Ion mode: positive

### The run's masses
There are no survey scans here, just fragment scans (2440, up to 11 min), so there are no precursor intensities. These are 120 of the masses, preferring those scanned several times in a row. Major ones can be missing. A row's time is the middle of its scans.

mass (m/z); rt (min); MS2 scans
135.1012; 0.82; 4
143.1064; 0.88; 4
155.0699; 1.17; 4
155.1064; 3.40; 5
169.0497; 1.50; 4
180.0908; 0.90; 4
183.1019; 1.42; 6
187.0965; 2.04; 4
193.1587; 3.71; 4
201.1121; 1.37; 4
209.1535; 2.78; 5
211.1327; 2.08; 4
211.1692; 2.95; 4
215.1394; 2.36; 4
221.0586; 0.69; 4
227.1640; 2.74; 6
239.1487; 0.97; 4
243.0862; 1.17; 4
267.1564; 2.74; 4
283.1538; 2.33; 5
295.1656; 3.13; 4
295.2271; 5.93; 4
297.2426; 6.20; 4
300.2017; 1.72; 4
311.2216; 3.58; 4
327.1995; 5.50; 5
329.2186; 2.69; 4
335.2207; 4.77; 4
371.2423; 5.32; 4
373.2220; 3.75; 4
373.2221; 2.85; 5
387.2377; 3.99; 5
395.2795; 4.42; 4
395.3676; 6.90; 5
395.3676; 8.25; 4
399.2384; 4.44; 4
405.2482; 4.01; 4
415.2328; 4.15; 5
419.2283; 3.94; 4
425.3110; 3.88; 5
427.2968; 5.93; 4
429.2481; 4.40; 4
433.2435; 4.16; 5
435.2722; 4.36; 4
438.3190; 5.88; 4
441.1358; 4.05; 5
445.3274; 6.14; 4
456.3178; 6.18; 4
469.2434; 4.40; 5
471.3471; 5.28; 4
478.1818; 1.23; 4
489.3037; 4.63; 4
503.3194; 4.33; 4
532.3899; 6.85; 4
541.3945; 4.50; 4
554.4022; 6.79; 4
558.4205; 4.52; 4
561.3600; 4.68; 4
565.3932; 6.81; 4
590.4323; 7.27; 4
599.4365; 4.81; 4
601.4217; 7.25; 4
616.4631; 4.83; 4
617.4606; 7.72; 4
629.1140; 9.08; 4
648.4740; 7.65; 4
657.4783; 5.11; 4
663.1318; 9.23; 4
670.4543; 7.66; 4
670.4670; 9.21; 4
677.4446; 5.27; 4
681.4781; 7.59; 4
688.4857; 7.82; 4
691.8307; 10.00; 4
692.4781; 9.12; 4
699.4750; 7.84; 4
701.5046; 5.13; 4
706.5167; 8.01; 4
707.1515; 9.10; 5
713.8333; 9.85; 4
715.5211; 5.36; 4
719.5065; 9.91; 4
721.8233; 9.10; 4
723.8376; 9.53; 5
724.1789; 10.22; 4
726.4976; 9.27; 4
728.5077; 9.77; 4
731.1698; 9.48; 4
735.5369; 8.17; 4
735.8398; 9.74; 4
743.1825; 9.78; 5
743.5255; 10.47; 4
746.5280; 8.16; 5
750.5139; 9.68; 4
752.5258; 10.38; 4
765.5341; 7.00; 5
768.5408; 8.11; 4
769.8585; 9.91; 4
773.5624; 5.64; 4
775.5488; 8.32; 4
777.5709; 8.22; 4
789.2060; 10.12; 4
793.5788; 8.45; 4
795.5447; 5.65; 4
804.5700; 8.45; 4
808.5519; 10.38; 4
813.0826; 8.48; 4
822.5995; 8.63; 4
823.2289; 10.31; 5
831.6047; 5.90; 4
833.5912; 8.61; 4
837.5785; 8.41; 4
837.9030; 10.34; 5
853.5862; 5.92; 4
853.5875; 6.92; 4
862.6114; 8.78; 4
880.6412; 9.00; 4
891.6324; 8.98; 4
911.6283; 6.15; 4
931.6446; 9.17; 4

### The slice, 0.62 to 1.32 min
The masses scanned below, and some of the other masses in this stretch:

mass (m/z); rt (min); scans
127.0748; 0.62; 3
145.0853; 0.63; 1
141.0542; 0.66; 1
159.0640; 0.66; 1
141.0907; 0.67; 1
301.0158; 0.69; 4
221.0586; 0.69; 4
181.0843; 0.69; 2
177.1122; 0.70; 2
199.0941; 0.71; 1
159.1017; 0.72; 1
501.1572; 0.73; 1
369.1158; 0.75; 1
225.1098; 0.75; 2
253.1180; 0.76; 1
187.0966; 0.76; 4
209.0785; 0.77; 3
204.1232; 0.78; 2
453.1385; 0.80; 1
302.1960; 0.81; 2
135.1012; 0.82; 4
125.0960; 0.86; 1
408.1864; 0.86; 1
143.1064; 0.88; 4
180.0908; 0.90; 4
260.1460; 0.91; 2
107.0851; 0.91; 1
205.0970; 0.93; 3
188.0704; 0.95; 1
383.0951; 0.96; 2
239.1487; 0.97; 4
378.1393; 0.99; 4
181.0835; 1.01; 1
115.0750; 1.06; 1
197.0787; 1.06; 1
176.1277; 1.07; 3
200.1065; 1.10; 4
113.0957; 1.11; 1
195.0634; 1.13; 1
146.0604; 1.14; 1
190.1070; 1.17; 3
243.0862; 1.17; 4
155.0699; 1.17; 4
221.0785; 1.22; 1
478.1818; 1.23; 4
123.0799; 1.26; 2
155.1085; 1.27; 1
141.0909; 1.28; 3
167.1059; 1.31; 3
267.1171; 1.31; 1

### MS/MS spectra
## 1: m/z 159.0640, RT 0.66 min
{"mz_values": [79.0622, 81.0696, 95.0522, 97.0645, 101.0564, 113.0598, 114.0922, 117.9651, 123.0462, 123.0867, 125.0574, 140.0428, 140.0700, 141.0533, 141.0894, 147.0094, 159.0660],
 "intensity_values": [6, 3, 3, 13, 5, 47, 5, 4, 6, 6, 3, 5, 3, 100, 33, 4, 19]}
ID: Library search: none. No confident formula. Mass differences fit H2O to 141.0533. Small ions: 113.0598 C6H9O2+, 97.0645 C6H9O+.

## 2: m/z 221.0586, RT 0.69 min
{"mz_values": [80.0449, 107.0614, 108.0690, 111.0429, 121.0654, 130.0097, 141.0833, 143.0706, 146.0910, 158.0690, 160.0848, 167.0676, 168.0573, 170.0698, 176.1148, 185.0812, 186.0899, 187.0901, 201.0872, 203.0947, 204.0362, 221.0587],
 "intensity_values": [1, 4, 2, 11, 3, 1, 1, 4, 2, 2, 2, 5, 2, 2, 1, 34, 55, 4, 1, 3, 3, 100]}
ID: C10H10ClN4+; most likely C10H9ClN4 as [M+H]+. No structure assigned. Confidence 0.91.
Assigned peaks:
185.0812: C10H9N4+
186.0899: C10H10N4+•
221.0587: C10H10ClN4+ (precursor)

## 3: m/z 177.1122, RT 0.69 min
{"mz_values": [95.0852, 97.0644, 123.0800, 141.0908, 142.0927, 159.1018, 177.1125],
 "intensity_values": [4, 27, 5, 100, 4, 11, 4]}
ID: C8H17O4+; most likely C8H16O4 as [M+H]+. No structure assigned. Confidence 0.98.
Assigned peaks:
97.0644: C6H9O+
123.0800: C8H11O+
141.0908: C8H13O2+
159.1018: C8H15O3+
177.1125: C8H17O4+ (precursor)
Candidates for C8H16O4 [M+H]+, with the chance of each:
0.08 CC(O)C1(O)CCC(O)OC1C (in silico)
0.04 2,3-Dihydropyrenophorolic acid, CC(O)CCC(O)CCC(=O)O
0.88 something else

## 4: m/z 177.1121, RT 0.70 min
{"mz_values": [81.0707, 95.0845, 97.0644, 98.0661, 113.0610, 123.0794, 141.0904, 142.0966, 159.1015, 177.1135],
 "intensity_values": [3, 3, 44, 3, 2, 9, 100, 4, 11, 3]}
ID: C8H17O4+; most likely C8H16O4 as [M+H]+. No structure assigned. Confidence 0.98.
Assigned peaks:
97.0644: C6H9O+
123.0794: C8H11O+
141.0904: C8H13O2+
159.1015: C8H15O3+
177.1135: C8H17O4+ (precursor)
Candidates for C8H16O4 [M+H]+, with the chance of each:
0.08 CC(O)C1(O)CCC(O)OC1C (in silico)
0.04 2,3-Dihydropyrenophorolic acid, CC(O)CCC(O)CCC(=O)O
0.88 something else

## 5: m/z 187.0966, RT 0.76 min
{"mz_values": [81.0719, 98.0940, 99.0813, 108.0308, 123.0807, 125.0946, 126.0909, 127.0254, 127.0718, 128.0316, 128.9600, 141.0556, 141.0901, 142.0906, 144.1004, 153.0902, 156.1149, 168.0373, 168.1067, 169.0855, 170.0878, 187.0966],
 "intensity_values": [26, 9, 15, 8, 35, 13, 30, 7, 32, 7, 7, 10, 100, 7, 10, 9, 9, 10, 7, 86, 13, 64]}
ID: The ion is C9H15O4+. Confidence 1.00.
Assigned peaks:
123.0807: C8H11O+
141.0901: C8H13O2+
169.0855: C9H13O3+
187.0966: C9H15O4+ (precursor)

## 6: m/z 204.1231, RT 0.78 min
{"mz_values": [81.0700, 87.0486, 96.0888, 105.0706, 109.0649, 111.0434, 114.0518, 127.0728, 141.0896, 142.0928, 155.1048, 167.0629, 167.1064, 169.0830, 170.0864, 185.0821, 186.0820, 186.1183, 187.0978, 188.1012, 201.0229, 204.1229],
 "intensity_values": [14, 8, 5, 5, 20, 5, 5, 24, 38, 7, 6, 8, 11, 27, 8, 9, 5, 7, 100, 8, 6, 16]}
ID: The ion is C9H18NO4+.

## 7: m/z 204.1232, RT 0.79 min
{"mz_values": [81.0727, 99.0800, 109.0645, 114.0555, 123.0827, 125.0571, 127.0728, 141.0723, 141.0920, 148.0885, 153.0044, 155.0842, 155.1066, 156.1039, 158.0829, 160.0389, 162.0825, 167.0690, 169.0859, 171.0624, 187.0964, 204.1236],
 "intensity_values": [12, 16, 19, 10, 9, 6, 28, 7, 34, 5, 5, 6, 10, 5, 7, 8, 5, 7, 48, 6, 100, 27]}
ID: The ion is C9H18NO4+. Confidence 1.00.
Assigned peaks:
99.0800: C6H11O+
109.0645: C7H9O+
114.0555: C5H8NO2+
169.0859: C9H13O3+
187.0964: C9H15O4+
204.1236: C9H18NO4+ (precursor)

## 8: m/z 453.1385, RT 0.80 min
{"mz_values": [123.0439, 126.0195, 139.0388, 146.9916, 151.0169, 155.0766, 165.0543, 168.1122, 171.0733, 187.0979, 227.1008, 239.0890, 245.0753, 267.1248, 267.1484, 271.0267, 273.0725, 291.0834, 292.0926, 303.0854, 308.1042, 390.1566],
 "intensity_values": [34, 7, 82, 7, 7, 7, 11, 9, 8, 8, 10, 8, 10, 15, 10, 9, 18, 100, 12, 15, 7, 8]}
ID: C21H25O11+; most likely C21H24O11 as [M+H]+. No structure assigned. Confidence 0.83. Likely class: Flavonoids.
Assigned peaks:
123.0439: C7H7O2+
139.0388: C7H7O3+
146.9916: C4H3O6+
165.0543: C9H9O3+
292.0926: C15H16O6+•
303.0854: C16H15O6+
Candidates for C21H24O11 [M+H]+, with the chance of each:
0.15 Catechin-5-O-glucoside, OCC1OC(Oc2cc(O)cc3c2CC(O)C(c2ccc(O)c(O)c2)O3)C(O)C(O)C1O
0.14 Catechin 7-O-glucopyranoside, OCC1OC(Oc2cc(O)c3c(c2)OC(c2ccc(O)c(O)c2)C(O)C3)C(O)C(O)C1O
0.04 Catechin 3-O-glucose, OCC1OC(OC2Cc3c(O)cc(O)cc3OC2c2ccc(O)c(O)c2)C(O)C(O)C1O
0.67 something else

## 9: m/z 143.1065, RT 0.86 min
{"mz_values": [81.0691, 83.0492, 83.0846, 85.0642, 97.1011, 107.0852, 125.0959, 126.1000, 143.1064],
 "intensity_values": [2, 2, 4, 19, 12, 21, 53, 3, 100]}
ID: The ion is C8H15O2+. Confidence 1.00.
Assigned peaks:
83.0492: C5H7O+
83.0846: C6H11+
85.0642: C5H9O+
97.1011: C7H13+
107.0852: C8H11+
125.0959: C8H13O+
143.1064: C8H15O2+ (precursor)

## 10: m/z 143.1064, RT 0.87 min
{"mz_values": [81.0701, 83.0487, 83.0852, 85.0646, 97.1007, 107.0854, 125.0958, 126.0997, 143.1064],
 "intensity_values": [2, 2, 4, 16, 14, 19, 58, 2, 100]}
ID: The ion is C8H15O2+. Confidence 1.00.
Assigned peaks:
83.0852: C6H11+
85.0646: C5H9O+
97.1007: C7H13+
107.0854: C8H11+
125.0958: C8H13O+
143.1064: C8H15O2+ (precursor)

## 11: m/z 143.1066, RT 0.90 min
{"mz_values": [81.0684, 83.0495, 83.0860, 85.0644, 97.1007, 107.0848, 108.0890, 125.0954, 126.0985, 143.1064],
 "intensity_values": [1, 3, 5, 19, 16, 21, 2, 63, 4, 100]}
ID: The ion is C8H15O2+. Confidence 1.00.
Assigned peaks:
83.0495: C5H7O+
83.0860: C6H11+
85.0644: C5H9O+
97.1007: C7H13+
107.0848: C8H11+
125.0954: C8H13O+
143.1064: C8H15O2+ (precursor)

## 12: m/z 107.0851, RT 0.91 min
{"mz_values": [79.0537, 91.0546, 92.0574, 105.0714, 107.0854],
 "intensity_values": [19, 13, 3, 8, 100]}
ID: The ion is C8H11+. Confidence 1.00.
Assigned peaks:
79.0537: C6H7+
91.0546: C7H7+
107.0854: C8H11+ (precursor)

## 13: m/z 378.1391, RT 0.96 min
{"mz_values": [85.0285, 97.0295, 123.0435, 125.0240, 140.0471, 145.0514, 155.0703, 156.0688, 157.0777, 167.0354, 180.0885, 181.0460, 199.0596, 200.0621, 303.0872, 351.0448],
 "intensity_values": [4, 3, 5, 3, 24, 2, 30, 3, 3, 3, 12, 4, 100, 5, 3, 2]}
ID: [M+NH4]+ of C15H20O10: Glucosyringic acid, COc1cc(C(=O)O)cc(OC)c1OC1OC(CO)C(O)C(O)C1O, or an isomer much like it. Confidence 0.92. Likely class: Tannins.
Assigned peaks:
123.0435: C7H7O2+
140.0471: C7H8O3+•
155.0703: C8H11O3+
199.0596: C9H11O5+
Candidates for C15H20O10 [M+NH4]+, with the chance of each:
0.39 Glucosyringic acid, COc1cc(C(=O)O)cc(OC)c1OC1OC(CO)C(O)C(O)C1O
0.12 Benzoic acid + 1O, 2MeO, O-Hex, COc1cc(C(=O)OC2OC(CO)C(O)C(O)C2O)cc(OC)c1O
0.49 something else

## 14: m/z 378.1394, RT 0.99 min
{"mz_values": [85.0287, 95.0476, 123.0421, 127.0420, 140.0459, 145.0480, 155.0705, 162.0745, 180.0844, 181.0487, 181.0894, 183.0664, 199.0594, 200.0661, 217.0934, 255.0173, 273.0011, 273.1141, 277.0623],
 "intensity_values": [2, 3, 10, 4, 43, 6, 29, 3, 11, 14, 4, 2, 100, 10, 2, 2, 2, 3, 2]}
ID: [M+NH4]+ of C15H20O10: Glucosyringic acid, COc1cc(C(=O)O)cc(OC)c1OC1OC(CO)C(O)C(O)C1O, or an isomer much like it. Confidence 0.91. Likely class: Tannins.
Assigned peaks:
140.0459: C7H8O3+•
155.0705: C8H11O3+
181.0487: C9H9O4+
199.0594: C9H11O5+
Candidates for C15H20O10 [M+NH4]+, with the chance of each:
0.39 Glucosyringic acid, COc1cc(C(=O)O)cc(OC)c1OC1OC(CO)C(O)C(O)C1O
0.12 Benzoic acid + 1O, 2MeO, O-Hex, COc1cc(C(=O)OC2OC(CO)C(O)C(O)C2O)cc(OC)c1O
0.49 something else

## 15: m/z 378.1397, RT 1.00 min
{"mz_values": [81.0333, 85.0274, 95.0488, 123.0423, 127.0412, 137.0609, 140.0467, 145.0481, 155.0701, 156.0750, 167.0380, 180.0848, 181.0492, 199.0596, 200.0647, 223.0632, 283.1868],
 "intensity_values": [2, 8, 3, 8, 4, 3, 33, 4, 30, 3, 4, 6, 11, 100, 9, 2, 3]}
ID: [M+NH4]+ of C15H20O10: Glucosyringic acid, COc1cc(C(=O)O)cc(OC)c1OC1OC(CO)C(O)C(O)C1O, or an isomer much like it. Confidence 0.92. Likely class: Tannins.
Assigned peaks:
85.0274: C4H5O2+
140.0467: C7H8O3+•
155.0701: C8H11O3+
181.0492: C9H9O4+
199.0596: C9H11O5+
Candidates for C15H20O10 [M+NH4]+, with the chance of each:
0.39 Glucosyringic acid, COc1cc(C(=O)O)cc(OC)c1OC1OC(CO)C(O)C(O)C1O
0.12 Benzoic acid + 1O, 2MeO, O-Hex, COc1cc(C(=O)OC2OC(CO)C(O)C(O)C2O)cc(OC)c1O
0.49 something else

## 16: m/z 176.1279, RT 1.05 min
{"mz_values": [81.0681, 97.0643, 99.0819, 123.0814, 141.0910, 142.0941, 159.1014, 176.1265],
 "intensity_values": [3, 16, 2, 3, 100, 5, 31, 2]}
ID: C8H18NO3+; most likely C8H14O3 as [M+NH4]+. No structure assigned. Confidence 0.94.
Assigned peaks:
97.0643: C6H9O+
141.0910: C8H13O2+
159.1014: C8H15O3+
176.1265: C8H18NO3+ (precursor)

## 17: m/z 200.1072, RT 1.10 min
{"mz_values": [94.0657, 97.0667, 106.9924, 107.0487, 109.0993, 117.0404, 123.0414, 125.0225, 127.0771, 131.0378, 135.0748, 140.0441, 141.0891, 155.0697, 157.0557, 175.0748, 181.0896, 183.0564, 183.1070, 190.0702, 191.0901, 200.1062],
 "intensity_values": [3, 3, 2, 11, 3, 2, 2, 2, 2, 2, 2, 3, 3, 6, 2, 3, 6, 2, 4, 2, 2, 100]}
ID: Best ion formula, uncertain: C13H14NO+. This scan alone may not settle the call.

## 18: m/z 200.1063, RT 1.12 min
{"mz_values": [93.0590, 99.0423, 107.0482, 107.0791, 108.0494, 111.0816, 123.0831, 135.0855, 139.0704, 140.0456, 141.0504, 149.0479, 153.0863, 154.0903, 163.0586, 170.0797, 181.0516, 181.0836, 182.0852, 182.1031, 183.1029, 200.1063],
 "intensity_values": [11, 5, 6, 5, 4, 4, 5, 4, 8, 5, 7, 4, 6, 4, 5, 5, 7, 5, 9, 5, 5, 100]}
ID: Best ion formula, uncertain: C13H14NO+. This scan alone may not settle the call.

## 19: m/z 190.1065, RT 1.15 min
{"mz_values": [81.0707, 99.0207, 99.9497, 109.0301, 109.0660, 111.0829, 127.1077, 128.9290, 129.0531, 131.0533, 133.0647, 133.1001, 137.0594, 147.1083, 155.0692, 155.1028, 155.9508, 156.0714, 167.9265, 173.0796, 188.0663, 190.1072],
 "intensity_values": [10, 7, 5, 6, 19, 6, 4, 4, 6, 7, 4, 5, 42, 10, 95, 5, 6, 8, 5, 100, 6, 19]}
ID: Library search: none. No confident formula. Mass differences fit NH3 to 173.0796, H2O + NH3 to 155.0692.

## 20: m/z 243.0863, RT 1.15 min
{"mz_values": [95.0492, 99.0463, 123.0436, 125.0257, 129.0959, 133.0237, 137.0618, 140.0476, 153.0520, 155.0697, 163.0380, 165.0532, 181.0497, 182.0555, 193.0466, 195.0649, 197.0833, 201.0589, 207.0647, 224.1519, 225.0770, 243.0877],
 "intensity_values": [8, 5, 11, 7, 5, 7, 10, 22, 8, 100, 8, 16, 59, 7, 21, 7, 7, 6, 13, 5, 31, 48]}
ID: The ion is C11H15O6+. This scan alone may not settle the call. Confidence 0.97.
Assigned peaks:
95.0492: C6H7O+
123.0436: C7H7O2+
155.0697: C8H11O3+
163.0380: C9H7O3+
165.0532: C9H9O3+
181.0497: C9H9O4+
195.0649: C10H11O4+
207.0647: C11H11O4+
243.0877: C11H15O6+ (precursor)
Candidates for C11H14O6 [M+H]+, with the chance of each:
0.25 2,3-dihydroxy-1-(4-hydroxy-3,5-dimethoxyphenyl)propan-1-one, COc1cc(C(=O)C(O)CO)cc(OC)c1O
0.06 syringylglycerol, COc1cc(C(=O)OCCO)cc(OC)c1O
0.05 3,3-dihydroxy-1-(4-hydroxy-3,5-dimethoxyphenyl)propan-1-one, COc1cc(C(=O)CC(O)O)cc(OC)c1O
0.64 something else

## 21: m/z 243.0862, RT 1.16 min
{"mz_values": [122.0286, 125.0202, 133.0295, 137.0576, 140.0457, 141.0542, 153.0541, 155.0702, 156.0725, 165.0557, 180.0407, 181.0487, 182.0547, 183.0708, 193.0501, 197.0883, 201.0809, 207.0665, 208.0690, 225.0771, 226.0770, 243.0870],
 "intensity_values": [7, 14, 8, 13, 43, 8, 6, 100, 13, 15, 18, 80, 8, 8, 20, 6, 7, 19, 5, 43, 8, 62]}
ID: The ion is C11H15O6+. This scan alone may not settle the call. Confidence 0.96.
Assigned peaks:
140.0457: C7H8O3+•
141.0542: C7H9O3+
153.0541: C8H9O3+
155.0702: C8H11O3+
180.0407: C9H8O4+•
181.0487: C9H9O4+
243.0870: C11H15O6+ (precursor)
Candidates for C11H14O6 [M+H]+, with the chance of each:
0.19 2,3-dihydroxy-1-(4-hydroxy-3,5-dimethoxyphenyl)propan-1-one, COc1cc(C(=O)C(O)CO)cc(OC)c1O
0.04 COCC1(O)C(=O)CCC12CC(=O)C(O)=C2O
0.77 something else

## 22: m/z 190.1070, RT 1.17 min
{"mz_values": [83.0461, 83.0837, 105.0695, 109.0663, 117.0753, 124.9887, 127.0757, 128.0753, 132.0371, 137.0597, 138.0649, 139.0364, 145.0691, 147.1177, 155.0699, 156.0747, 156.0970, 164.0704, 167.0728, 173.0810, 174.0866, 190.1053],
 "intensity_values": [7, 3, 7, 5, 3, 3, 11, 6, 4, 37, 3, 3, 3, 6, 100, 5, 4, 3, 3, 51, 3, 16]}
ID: The ion is C8H16NO4+. This scan alone may not settle the call. Confidence 0.90.
Assigned peaks:
127.0757: C7H11O2+
137.0597: C8H9O2+
155.0699: C8H11O3+
173.0810: C8H13O4+
190.1053: C8H16NO4+ (precursor)

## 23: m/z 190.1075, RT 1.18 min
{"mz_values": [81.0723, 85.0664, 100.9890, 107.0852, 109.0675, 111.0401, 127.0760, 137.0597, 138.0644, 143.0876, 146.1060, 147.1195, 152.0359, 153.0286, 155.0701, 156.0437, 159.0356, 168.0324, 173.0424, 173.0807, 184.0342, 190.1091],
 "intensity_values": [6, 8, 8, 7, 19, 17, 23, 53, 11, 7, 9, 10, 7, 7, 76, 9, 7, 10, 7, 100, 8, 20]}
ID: The ion is C8H16NO4+. This scan alone may not settle the call. Confidence 0.90.
Assigned peaks:
137.0597: C8H9O2+
155.0701: C8H11O3+
173.0807: C8H13O4+
190.1091: C8H16NO4+ (precursor)

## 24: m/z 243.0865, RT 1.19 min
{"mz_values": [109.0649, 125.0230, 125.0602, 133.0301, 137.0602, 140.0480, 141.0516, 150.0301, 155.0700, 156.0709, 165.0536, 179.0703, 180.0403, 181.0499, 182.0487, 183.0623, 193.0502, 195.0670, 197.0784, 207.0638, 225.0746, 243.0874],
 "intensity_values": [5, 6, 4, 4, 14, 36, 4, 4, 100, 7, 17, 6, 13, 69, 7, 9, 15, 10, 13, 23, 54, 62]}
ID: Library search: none. No confident formula. Mass differences fit H2O to 225.0746, 2 H2O to 207.0638. Small ions: 155.0700 C8H11O3+, 125.0230 C6H5O3+.

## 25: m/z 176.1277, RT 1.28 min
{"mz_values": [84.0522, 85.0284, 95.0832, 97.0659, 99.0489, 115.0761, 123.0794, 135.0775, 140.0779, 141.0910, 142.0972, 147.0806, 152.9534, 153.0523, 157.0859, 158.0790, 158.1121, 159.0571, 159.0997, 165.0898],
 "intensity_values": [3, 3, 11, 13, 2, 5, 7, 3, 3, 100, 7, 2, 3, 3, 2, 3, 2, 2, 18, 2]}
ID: C8H18NO3+; most likely C8H14O3 as [M+NH4]+. No structure assigned. This scan alone may not settle the call. Confidence 0.87.
Assigned peaks:
123.0794: C8H11O+
141.0910: C8H13O2+

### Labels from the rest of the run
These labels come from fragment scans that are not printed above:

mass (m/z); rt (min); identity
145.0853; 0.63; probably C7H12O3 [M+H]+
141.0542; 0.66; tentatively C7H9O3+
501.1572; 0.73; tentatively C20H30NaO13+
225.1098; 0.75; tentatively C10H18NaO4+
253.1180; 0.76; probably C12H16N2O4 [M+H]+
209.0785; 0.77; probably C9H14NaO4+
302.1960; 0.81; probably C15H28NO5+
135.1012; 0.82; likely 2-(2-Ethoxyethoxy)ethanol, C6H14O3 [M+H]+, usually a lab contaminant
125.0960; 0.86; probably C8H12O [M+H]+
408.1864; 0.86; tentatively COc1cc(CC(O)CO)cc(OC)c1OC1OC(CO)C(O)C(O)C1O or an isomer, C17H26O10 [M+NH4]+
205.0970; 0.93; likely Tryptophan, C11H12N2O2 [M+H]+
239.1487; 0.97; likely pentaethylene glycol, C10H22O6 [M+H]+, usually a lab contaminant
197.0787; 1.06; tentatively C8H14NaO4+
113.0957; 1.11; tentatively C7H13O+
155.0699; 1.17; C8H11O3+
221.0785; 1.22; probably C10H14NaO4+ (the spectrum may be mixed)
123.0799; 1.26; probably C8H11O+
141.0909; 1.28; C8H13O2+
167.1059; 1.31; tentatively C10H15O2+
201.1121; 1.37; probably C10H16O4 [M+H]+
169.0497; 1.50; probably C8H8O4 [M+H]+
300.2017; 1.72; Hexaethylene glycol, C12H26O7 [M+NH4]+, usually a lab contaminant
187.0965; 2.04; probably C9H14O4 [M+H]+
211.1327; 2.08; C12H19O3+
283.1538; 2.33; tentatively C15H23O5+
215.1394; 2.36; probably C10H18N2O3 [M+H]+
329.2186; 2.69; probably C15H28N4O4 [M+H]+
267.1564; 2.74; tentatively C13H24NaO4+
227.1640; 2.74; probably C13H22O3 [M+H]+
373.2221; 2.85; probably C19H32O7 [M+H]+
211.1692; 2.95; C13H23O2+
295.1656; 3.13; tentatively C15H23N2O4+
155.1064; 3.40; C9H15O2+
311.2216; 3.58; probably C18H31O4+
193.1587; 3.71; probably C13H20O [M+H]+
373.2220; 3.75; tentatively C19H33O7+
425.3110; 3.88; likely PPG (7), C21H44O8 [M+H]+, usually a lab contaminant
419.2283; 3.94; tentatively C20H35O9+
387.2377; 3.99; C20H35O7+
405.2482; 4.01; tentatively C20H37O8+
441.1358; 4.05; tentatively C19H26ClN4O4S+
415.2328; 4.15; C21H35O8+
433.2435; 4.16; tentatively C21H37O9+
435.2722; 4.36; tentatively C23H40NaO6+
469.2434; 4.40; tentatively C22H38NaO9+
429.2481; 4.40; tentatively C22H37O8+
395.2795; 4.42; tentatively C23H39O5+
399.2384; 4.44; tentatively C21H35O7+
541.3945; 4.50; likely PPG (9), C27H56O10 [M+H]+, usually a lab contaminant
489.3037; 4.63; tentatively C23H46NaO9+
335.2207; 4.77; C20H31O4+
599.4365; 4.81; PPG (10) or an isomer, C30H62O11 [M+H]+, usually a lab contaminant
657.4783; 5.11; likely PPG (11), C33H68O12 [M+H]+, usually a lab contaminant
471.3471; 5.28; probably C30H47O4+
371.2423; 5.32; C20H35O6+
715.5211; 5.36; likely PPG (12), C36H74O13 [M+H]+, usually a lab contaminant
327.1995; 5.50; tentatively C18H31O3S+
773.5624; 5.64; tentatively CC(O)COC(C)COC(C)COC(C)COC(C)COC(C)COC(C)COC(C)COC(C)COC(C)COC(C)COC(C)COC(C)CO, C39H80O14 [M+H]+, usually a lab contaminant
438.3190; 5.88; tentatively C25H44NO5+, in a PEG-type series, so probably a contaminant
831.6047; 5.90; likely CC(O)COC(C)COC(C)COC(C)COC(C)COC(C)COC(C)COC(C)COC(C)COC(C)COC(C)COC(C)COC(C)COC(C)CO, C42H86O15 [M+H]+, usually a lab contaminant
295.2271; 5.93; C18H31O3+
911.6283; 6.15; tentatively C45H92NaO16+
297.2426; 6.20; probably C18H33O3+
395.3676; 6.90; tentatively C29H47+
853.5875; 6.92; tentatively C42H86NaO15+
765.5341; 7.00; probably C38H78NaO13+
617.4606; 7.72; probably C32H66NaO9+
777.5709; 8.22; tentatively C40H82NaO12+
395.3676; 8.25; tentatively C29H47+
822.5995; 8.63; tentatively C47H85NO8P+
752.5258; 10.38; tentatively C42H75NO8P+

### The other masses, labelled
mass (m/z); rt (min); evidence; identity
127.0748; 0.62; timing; probably [M+H-H2O]+ of the molecule that gives 145.0853 (C7H12O3)
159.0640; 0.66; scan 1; unassigned
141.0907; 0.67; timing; probably [M+H-2H2O]+ of the molecule that gives 177.1122 (C8H16O4)
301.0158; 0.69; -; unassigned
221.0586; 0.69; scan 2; probably C10H9ClN4 [M+H]+
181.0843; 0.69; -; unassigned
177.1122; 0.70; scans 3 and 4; probably C8H16O4 [M+H]+
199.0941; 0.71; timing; probably [M+Na]+ of the molecule that gives 177.1122 (C8H16O4)
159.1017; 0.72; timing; probably [M+H-H2O]+ of the molecule that gives 177.1122 (C8H16O4)
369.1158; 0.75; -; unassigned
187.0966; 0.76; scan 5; C9H15O4+
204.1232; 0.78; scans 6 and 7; probably C9H18NO4+
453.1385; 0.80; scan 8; probably C21H24O11 [M+H]+
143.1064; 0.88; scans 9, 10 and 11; C8H15O2+
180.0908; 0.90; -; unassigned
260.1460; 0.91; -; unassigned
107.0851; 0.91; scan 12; C8H11+
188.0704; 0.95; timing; probably [M+H-NH3]+ of the molecule that gives 205.0970 (likely Tryptophan)
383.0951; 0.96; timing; probably [M+Na]+ of the molecule that gives 378.1393 (Glucosyringic acid or an isomer)
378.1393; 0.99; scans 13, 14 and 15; Glucosyringic acid or an isomer, C15H20O10 [M+NH4]+
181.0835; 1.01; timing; probably [M+Na]+ of the molecule that gives 176.1277 (C8H14O3)
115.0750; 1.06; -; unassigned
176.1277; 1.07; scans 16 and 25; probably C8H14O3 [M+NH4]+
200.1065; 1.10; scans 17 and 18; tentatively C13H14NO+
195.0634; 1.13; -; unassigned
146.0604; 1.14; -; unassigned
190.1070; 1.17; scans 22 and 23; probably C8H16NO4+
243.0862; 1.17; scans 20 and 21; probably C11H15O6+
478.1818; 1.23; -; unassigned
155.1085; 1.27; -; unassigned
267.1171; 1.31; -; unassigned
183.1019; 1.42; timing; probably [M+H-H2O]+ of the molecule that gives 201.1121 (C10H16O4)
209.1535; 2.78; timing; probably [M+H-H2O]+ of the molecule that gives 227.1640 (C13H22O3)
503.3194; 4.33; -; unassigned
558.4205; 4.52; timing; probably [M+NH4]+ of the molecule that gives 541.3945 (likely PPG (9)), usually a lab contaminant
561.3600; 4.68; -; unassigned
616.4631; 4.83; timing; probably [M+NH4]+ of the molecule that gives 599.4365 (PPG (10) or an isomer), usually a lab contaminant
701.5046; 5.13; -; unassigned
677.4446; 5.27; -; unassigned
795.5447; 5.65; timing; probably [M+Na]+ of the molecule that gives 773.5624 (C39H80O14), usually a lab contaminant
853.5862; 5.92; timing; probably [M+Na]+ of the molecule that gives 831.6047 (C42H86O15), usually a lab contaminant
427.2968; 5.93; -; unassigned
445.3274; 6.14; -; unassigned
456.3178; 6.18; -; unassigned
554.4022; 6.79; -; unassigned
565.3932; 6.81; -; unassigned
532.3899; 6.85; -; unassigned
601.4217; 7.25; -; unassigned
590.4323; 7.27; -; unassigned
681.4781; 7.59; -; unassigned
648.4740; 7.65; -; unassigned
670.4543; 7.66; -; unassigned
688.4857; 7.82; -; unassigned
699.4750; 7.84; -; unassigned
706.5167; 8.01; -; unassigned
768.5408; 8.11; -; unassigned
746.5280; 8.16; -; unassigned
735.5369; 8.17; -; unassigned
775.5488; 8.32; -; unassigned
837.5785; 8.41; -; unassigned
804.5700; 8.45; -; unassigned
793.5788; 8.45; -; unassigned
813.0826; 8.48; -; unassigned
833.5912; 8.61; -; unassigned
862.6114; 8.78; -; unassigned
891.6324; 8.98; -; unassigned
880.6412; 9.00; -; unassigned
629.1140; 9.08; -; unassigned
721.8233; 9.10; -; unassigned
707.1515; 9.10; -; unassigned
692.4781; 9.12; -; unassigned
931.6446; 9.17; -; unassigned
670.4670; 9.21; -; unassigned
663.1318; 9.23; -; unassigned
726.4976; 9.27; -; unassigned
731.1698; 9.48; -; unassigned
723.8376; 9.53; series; probably a PEG-type polymer or detergent, one of a series with steps of C2H4O
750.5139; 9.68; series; probably a PEG-type polymer or detergent, one of a series with steps of C2H4O
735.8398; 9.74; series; probably a PEG-type polymer or detergent, one of a series with steps of C2H4O
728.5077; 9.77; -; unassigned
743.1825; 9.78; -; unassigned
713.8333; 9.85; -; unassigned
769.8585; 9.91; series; probably a PEG-type polymer or detergent, one of a series with steps of C2H4O
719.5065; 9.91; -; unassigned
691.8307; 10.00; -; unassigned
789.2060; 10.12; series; probably a PEG-type polymer or detergent, one of a series with steps of C2H4O
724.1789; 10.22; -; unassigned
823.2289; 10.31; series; probably a PEG-type polymer or detergent, one of a series with steps of C2H4O
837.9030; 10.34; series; probably a PEG-type polymer or detergent, one of a series with steps of C2H4O
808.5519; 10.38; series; probably a PEG-type polymer or detergent, one of a series with steps of C2H4O
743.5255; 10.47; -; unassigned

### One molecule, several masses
- At 0.63 min, 2 masses probably come from one molecule, C7H12O3: 145.0853 [M+H]+ and 127.0748 [M+H-H2O]+.
- At 0.70 min, 4 masses probably come from one molecule, C8H16O4: 177.1122 [M+H]+, 199.0941 [M+Na]+, 159.1017 [M+H-H2O]+ and 141.0907 [M+H-2H2O]+.
- At 0.93 min, 2 masses probably come from one molecule, likely Tryptophan (C11H12N2O2): 205.0970 [M+H]+ and 188.0704 [M+H-NH3]+.
- At 0.99 min, 2 masses probably come from one molecule, Glucosyringic acid or an isomer (C15H20O10): 378.1393 [M+NH4]+ and 383.0951 [M+Na]+.
- At 1.07 min, 2 masses probably come from one molecule, C8H14O3: 176.1277 [M+NH4]+ and 181.0835 [M+Na]+.
- At 1.37 min, 2 masses probably come from one molecule, C10H16O4: 201.1121 [M+H]+ and 183.1019 [M+H-H2O]+.
- At 2.74 min, 2 masses probably come from one molecule, C13H22O3: 227.1640 [M+H]+ and 209.1535 [M+H-H2O]+.
- At 4.50 min, 2 masses probably come from one molecule, likely PPG (9) (C27H56O10), usually a lab contaminant: 541.3945 [M+H]+ and 558.4205 [M+NH4]+.
- At 4.81 min, 2 masses probably come from one molecule, PPG (10) or an isomer (C30H62O11), usually a lab contaminant: 599.4365 [M+H]+ and 616.4631 [M+NH4]+.
- At 5.64 min, 2 masses probably come from one molecule, tentatively CC(O)COC(C)COC(C)COC(C)COC(C)COC(C)COC(C)COC(C)COC(C)COC(C)COC(C)COC(C)COC(C)CO (C39H80O14), usually a lab contaminant: 773.5624 [M+H]+ and 795.5447 [M+Na]+.
- At 5.90 min, 2 masses probably come from one molecule, likely CC(O)COC(C)COC(C)COC(C)COC(C)COC(C)COC(C)COC(C)COC(C)COC(C)COC(C)COC(C)COC(C)COC(C)CO (C42H86O15), usually a lab contaminant: 831.6047 [M+H]+ and 853.5862 [M+Na]+.